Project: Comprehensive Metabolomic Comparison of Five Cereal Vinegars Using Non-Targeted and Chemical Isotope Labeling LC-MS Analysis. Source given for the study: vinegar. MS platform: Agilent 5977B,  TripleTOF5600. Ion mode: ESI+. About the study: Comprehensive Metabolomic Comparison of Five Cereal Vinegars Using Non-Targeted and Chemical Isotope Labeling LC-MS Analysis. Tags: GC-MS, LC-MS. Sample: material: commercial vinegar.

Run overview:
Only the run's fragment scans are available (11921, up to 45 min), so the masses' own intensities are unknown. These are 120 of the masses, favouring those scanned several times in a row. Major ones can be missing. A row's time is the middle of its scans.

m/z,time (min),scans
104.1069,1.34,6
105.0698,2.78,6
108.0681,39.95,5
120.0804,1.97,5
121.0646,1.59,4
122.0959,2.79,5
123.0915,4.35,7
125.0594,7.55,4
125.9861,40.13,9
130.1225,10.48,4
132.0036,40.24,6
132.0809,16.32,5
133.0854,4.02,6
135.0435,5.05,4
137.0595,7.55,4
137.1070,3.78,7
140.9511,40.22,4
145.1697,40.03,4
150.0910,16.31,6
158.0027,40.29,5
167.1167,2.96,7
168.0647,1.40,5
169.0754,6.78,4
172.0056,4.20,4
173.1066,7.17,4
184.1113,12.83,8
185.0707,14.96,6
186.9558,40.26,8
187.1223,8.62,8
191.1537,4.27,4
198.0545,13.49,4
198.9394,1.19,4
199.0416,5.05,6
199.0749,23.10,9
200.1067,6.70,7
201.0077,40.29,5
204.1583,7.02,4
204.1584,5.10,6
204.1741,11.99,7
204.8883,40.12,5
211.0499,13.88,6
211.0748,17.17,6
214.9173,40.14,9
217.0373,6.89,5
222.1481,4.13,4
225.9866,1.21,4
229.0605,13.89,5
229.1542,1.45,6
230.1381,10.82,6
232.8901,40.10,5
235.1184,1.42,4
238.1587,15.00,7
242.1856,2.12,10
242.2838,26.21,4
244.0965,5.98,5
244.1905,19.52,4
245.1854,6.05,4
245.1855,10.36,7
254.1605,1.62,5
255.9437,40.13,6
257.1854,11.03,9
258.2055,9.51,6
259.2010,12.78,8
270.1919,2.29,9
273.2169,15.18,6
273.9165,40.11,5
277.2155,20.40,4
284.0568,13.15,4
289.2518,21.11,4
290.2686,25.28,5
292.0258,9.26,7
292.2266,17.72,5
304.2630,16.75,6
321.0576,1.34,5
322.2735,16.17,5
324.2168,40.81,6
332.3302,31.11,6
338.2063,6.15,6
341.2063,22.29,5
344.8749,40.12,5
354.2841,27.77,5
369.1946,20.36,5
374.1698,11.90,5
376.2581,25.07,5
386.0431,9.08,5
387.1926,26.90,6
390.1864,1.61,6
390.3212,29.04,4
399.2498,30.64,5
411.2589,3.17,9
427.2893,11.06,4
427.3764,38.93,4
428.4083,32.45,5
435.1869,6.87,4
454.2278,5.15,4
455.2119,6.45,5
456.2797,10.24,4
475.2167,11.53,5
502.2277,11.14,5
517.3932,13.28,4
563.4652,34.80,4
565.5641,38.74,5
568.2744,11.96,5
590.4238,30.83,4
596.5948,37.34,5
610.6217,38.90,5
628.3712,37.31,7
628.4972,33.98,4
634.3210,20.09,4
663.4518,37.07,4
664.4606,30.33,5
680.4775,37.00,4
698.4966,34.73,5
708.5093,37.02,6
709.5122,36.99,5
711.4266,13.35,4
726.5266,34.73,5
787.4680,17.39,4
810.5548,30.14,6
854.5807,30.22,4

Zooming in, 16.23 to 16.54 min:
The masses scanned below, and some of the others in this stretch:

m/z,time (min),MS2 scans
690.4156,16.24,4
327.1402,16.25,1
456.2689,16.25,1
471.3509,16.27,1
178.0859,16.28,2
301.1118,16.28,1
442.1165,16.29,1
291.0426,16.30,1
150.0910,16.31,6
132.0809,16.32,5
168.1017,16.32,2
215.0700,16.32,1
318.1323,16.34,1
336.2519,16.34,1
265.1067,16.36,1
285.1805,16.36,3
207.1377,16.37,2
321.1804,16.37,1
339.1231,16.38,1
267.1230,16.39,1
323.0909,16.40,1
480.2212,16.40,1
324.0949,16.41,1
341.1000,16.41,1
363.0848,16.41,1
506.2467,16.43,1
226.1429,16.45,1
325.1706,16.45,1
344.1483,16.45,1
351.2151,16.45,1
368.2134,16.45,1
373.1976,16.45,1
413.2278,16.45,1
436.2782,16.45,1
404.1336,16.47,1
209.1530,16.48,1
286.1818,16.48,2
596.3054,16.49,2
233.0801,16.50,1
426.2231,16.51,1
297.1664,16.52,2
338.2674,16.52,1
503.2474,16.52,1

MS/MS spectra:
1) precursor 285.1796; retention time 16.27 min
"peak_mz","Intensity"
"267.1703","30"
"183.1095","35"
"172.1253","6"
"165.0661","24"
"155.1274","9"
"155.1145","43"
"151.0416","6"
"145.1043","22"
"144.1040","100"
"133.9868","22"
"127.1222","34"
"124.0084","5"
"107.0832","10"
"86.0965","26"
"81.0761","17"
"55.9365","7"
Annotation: Precursor loses H2O to 267.1703. Fragments with one fitting formula: 127.1222 C7H15N2+, 86.0965 C5H12N+. Commonly read as 86.0965 (leucine or isoleucine immonium), though other structures fit.

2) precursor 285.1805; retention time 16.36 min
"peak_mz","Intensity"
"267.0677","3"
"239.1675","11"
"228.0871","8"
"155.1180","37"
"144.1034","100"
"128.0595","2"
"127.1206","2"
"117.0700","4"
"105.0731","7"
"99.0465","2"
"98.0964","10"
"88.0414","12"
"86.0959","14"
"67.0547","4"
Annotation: Fragments with one fitting formula: 98.0964 C6H12N+, 86.0959 C5H12N+.

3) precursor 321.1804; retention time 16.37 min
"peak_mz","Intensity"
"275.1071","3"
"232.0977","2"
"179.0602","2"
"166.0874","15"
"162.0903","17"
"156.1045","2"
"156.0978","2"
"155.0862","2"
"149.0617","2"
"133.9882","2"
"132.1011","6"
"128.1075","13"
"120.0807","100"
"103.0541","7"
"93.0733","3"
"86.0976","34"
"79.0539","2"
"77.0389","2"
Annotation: C17H25N2O4+; most likely C17H24N2O4 as [M+H]+. No structure assigned. Estimated probability 0.98.
Peak assignments:
m/z 166.0874 C9H12NO2+ (C8H13NO2 lost)
m/z 162.0903 C10H12NO+ (C7H13NO3 lost)
m/z 132.1011 C6H14NO2+ (C11H11NO2 lost)
m/z 128.1075 C7H14NO+ (C10H11NO3 lost)
m/z 120.0807 C8H10N+
m/z 103.0541 C8H7+
m/z 86.0976 C5H12N+
Possible structures for C17H24N2O4 [M+H]+ (probability):
CC(=O)NC(Cc1ccccc1)C(=O)NC(CC(C)C)C(=O)O (0.45)
CC(=O)NC(CC(C)C)C(=O)NC(Cc1ccccc1)C(=O)O (0.09)
other (0.46)

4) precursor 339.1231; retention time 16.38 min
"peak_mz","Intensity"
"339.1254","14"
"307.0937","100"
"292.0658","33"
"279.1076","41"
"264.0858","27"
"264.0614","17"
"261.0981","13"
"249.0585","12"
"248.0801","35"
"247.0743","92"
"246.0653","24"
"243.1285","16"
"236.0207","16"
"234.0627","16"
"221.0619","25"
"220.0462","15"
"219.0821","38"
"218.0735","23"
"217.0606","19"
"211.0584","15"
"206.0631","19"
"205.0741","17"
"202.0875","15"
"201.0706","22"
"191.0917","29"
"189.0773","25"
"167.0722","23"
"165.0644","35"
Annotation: No confident match or formula.

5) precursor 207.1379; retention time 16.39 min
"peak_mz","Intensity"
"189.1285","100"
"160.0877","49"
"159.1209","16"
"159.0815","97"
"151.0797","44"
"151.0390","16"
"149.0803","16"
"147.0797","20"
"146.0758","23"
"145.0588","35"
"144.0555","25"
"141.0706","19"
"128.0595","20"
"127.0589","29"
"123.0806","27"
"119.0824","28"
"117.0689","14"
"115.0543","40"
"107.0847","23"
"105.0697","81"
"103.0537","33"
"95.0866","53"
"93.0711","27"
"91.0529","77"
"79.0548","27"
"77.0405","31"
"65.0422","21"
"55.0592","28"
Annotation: C13H19O2+; most likely C13H18O2 as [M+H]+. No structure assigned. Estimated probability 0.79.
Peak assignments:
m/z 189.1285 C13H17O+ (H2O lost)
m/z 160.0877 C11H12O+•
m/z 159.0815 C11H11O+
m/z 147.0797 C10H11O+ (C3H8O lost)
m/z 141.0706 C11H9+
m/z 123.0806 C8H11O+ (C5H8O lost)
m/z 117.0689 C9H9+ (C4H10O2 lost)
m/z 107.0847 C8H11+ (C5H8O2 lost)
m/z 105.0697 C8H9+ (C5H10O2 lost)
m/z 103.0537 C8H7+ (C5H12O2 lost)
m/z 95.0866 C7H11+ (C6H8O2 lost)
m/z 93.0711 C7H9+ (C6H10O2 lost)
m/z 79.0548 C6H7+ (C7H12O2 lost)

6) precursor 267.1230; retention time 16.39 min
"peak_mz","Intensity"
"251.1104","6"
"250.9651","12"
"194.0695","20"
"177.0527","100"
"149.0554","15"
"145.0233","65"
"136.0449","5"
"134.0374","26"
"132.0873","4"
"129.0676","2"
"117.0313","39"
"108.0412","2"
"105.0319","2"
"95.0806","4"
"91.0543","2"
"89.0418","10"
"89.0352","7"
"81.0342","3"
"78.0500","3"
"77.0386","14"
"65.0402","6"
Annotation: Composition C14H19O5+; not identified further. A better scan would help confirm this. Much of the strong signal is not assigned to this ion.

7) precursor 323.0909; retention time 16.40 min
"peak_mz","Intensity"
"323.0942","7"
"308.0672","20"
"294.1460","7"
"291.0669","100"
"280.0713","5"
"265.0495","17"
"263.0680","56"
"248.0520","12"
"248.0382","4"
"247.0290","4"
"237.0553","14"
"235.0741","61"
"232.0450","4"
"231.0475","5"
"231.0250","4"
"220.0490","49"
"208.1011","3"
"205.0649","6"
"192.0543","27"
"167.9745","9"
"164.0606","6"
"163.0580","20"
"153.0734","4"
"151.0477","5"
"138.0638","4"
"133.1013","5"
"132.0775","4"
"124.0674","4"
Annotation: C19H15O5+; most likely C19H14O5 as [M+H]+. No structure assigned. Estimated probability 0.81.
Peak assignments:
m/z 323.0942 C19H15O5+ (precursor)
m/z 308.0672 C18H12O5+•
m/z 291.0669 C18H11O4+ (CH4O lost)
m/z 265.0495 C16H9O4+ (C3H6O lost)
m/z 237.0553 C15H9O3+ (C4H6O2 lost)
m/z 235.0741 C16H11O2+ (C3H4O3 lost)
m/z 205.0649 C15H9O+ (C4H6O4 lost)

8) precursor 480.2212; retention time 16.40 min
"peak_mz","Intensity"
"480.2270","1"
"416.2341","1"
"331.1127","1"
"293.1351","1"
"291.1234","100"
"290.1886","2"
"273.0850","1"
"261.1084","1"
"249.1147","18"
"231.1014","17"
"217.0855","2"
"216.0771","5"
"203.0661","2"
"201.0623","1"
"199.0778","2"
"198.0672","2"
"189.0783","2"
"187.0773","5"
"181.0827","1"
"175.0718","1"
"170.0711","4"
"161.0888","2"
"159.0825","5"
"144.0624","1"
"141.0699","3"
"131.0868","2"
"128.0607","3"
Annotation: C24H34NO9+; most likely C24H30O9 as [M+NH4]+. No structure assigned. Estimated probability 0.77.
Peak assignments:
m/z 480.2270 C24H34NO9+ (precursor)
m/z 291.1234 C16H19O5+ (C8H15NO4 lost)
m/z 249.1147 C17H15NO+•
m/z 231.1014 C14H15O3+
Possible structures for C24H30O9 [M+NH4]+ (probability):
COc1cc(C2c3c(cc(OC)c(O)c3OC)CC(COC(C)=O)C2CO)cc(OC)c1O (in silico) (0.12)
COc1cc(C2c3c(cc(OC)c(O)c3OC)CC(CO)C2COC(C)=O)cc(OC)c1O (in silico) (0.04)
other (0.84)

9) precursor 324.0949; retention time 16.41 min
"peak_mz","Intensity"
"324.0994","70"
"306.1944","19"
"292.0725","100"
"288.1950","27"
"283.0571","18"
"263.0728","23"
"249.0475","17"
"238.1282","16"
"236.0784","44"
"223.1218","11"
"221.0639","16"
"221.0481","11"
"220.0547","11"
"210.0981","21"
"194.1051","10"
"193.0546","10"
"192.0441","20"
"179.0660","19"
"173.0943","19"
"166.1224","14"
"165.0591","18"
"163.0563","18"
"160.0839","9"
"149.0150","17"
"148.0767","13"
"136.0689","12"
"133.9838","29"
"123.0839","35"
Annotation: Tentative composition C19H15O5+. What was isolated is the M+1 isotope of that ion.

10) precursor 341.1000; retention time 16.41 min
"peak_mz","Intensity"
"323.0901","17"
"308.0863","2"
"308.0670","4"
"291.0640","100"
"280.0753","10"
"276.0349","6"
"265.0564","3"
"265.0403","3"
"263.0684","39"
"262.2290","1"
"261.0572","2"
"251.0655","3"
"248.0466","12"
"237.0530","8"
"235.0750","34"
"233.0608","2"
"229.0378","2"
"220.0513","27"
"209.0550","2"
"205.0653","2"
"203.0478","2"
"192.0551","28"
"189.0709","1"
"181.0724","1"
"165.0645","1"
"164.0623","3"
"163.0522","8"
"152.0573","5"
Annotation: C19H17O6+; most likely C19H16O6 as [M+H]+. No structure assigned. Estimated probability 0.94.
Peak assignments:
m/z 323.0901 C19H15O5+ (H2O lost)
m/z 291.0640 C18H11O4+
m/z 235.0750 C16H11O2+ (C3H6O4 lost)
m/z 220.0513 C15H8O2+•

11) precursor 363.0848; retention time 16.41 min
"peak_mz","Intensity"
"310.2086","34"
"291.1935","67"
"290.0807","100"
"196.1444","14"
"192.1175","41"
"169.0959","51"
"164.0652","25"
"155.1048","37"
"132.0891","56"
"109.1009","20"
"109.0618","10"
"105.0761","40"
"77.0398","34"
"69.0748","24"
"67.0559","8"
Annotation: Comes out with scan 10, and together they fit one molecule, C19H16O6, as [M+H]+ there and [M+Na]+ here. The ion is then C19H16NaO6+.

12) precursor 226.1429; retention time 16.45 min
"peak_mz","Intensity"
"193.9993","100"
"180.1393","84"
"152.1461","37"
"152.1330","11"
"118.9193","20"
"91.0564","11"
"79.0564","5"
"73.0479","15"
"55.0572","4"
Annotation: Tentative composition C12H20NO3+. Much of the strong signal is not assigned to this ion.

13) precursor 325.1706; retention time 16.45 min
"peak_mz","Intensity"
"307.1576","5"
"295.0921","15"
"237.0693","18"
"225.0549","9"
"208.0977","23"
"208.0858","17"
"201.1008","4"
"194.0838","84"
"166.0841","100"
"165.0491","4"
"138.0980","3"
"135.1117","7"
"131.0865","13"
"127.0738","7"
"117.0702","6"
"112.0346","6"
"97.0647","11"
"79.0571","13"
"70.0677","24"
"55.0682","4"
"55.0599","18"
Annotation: Fragments with one fitting formula: 131.0865 C10H11+, 117.0702 C9H9+.

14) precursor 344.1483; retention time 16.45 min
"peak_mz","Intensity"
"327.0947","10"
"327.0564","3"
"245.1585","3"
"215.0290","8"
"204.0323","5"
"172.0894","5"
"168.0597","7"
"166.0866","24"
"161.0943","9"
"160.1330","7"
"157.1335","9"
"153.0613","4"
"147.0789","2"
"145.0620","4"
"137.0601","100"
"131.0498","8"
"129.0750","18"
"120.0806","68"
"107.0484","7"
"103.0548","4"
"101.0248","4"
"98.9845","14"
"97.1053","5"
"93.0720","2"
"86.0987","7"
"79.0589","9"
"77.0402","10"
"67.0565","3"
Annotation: C19H22NO5+; most likely C19H21NO5 as [M+H]+. No structure assigned. Estimated probability 0.92.
Peak assignments:
m/z 166.0866 C9H12NO2+ (C10H10O3 lost)
m/z 137.0601 C8H9O2+
m/z 131.0498 C9H7O+
m/z 120.0806 C8H10N+
m/z 107.0484 C7H7O+

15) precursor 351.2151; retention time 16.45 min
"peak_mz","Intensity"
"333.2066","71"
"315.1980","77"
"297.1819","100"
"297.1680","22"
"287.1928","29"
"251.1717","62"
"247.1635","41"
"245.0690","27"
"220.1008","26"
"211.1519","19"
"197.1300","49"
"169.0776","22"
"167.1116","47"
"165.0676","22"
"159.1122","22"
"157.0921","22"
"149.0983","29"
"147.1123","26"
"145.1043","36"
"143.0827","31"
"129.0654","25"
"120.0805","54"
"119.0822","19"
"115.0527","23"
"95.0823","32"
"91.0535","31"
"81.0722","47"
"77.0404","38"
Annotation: Precursor loses H2O to 333.2066. Fragments with one fitting formula: 147.1123 C6H15N2O2+, 129.0654 C5H9N2O2+, 120.0805 C8H10N+. Commonly read as 120.0805 (phenylalanine immonium), though other structures fit.

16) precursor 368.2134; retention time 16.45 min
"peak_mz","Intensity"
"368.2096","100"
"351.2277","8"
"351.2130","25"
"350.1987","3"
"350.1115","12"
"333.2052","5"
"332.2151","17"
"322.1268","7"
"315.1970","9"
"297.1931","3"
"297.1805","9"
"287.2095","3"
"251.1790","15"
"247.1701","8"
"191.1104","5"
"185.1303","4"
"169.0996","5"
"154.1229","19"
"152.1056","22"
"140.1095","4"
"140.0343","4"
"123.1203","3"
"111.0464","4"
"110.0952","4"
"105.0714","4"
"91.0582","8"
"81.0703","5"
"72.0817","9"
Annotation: Fragments with one fitting formula: 140.0343 C6H6NO3+, 81.0703 C6H9+, 72.0817 C4H10N+.

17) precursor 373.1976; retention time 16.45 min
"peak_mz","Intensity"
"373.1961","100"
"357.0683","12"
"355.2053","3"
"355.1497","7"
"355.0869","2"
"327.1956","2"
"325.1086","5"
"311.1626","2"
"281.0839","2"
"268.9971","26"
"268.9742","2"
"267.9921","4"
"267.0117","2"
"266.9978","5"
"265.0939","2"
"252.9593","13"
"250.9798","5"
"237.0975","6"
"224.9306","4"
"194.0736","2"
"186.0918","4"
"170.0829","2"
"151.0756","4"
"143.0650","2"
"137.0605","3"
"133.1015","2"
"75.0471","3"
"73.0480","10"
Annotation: Composition C20H30NaO5+; not identified further. Another ion of the same compound would help confirm this.

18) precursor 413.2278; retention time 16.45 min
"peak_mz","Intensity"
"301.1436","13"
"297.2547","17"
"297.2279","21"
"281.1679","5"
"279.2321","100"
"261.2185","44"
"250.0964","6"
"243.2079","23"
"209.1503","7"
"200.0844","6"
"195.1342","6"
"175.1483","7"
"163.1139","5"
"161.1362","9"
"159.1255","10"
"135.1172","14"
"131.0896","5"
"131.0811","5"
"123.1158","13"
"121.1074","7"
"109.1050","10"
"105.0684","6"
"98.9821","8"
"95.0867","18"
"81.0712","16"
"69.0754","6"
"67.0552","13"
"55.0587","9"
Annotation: Tentative composition C23H34NaO5+. Estimated probability 0.66.
Peak assignments:
m/z 301.1436 C18H21O4+
m/z 279.2321 C18H31O2+ (C5H3NaO3 lost)
m/z 261.2185 C16H30NaO+ (C7H4O4 lost)
m/z 209.1503 C11H22NaO2+
m/z 175.1483 C13H19+
m/z 135.1172 C10H15+
m/z 123.1158 C9H15+
m/z 95.0867 C7H11+
m/z 67.0552 C5H7+

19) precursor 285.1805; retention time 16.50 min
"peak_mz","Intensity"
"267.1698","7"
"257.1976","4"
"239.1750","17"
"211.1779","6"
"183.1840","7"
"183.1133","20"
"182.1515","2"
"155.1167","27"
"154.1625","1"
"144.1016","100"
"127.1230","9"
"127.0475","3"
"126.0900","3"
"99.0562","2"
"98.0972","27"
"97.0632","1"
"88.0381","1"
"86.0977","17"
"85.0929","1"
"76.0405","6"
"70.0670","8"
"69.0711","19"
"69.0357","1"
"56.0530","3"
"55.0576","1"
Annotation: C14H25N2O4+; most likely C14H24N2O4 as [M+H]+. No structure assigned. Estimated probability 0.86.
Peak assignments:
m/z 267.1698 C14H23N2O3+ (H2O lost)
m/z 239.1750 C13H23N2O2+ (CH2O2 lost)
m/z 183.1133 C9H15N2O2+ (C5H10O2 lost)
m/z 144.1016 C7H14NO2+ (C7H11NO2 lost)
m/z 127.1230 C7H15N2+ (C7H10O4 lost)
m/z 98.0972 C6H12N+ (C8H13NO4 lost)
m/z 76.0405 C2H6NO2+
m/z 69.0711 C5H9+

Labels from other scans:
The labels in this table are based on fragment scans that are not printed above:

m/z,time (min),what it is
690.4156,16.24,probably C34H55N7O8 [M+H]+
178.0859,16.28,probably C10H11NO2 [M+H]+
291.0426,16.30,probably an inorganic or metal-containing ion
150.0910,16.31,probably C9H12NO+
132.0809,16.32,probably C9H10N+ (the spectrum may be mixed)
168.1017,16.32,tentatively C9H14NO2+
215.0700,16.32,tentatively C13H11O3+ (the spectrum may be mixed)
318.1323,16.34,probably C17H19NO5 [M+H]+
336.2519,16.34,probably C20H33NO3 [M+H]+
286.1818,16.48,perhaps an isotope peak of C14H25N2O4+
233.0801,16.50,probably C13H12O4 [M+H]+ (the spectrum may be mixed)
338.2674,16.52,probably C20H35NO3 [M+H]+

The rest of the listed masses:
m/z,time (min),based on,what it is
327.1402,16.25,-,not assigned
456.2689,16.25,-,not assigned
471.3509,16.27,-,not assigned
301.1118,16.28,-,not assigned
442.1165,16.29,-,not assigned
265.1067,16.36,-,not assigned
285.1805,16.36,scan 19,probably C14H24N2O4 [M+H]+
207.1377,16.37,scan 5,probably C13H18O2 [M+H]+
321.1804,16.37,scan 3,probably C17H24N2O4 [M+H]+
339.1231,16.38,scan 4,not assigned
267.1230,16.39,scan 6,probably C14H19O5+ (the spectrum may be mixed)
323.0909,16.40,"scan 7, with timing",probably [M+H-H2O]+ of the molecule that gives 341.1000 (C19H16O6)
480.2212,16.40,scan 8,probably C24H30O9 [M+NH4]+
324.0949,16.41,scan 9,perhaps an isotope peak of C19H15O5+
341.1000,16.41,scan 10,probably C19H16O6 [M+H]+
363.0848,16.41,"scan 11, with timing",probably [M+Na]+ of the molecule that gives 341.1000 (C19H16O6)
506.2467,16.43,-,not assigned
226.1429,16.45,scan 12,tentatively C12H20NO3+ (the spectrum may be mixed)
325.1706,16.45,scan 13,not assigned
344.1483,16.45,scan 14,probably C19H21NO5 [M+H]+
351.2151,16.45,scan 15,not assigned
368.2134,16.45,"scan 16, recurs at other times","not assigned (perhaps background, or a peak's tail)"
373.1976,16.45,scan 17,probably C20H30NaO5+
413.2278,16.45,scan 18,tentatively C23H34NaO5+
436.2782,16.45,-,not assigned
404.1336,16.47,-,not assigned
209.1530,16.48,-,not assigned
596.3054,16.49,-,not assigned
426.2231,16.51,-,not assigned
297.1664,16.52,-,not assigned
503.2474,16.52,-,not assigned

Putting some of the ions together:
- At 16.41 min, 3 masses probably come from one molecule, C19H16O6: 341.1000 [M+H]+, 363.0848 [M+Na]+ and 323.0909 [M+H-H2O]+.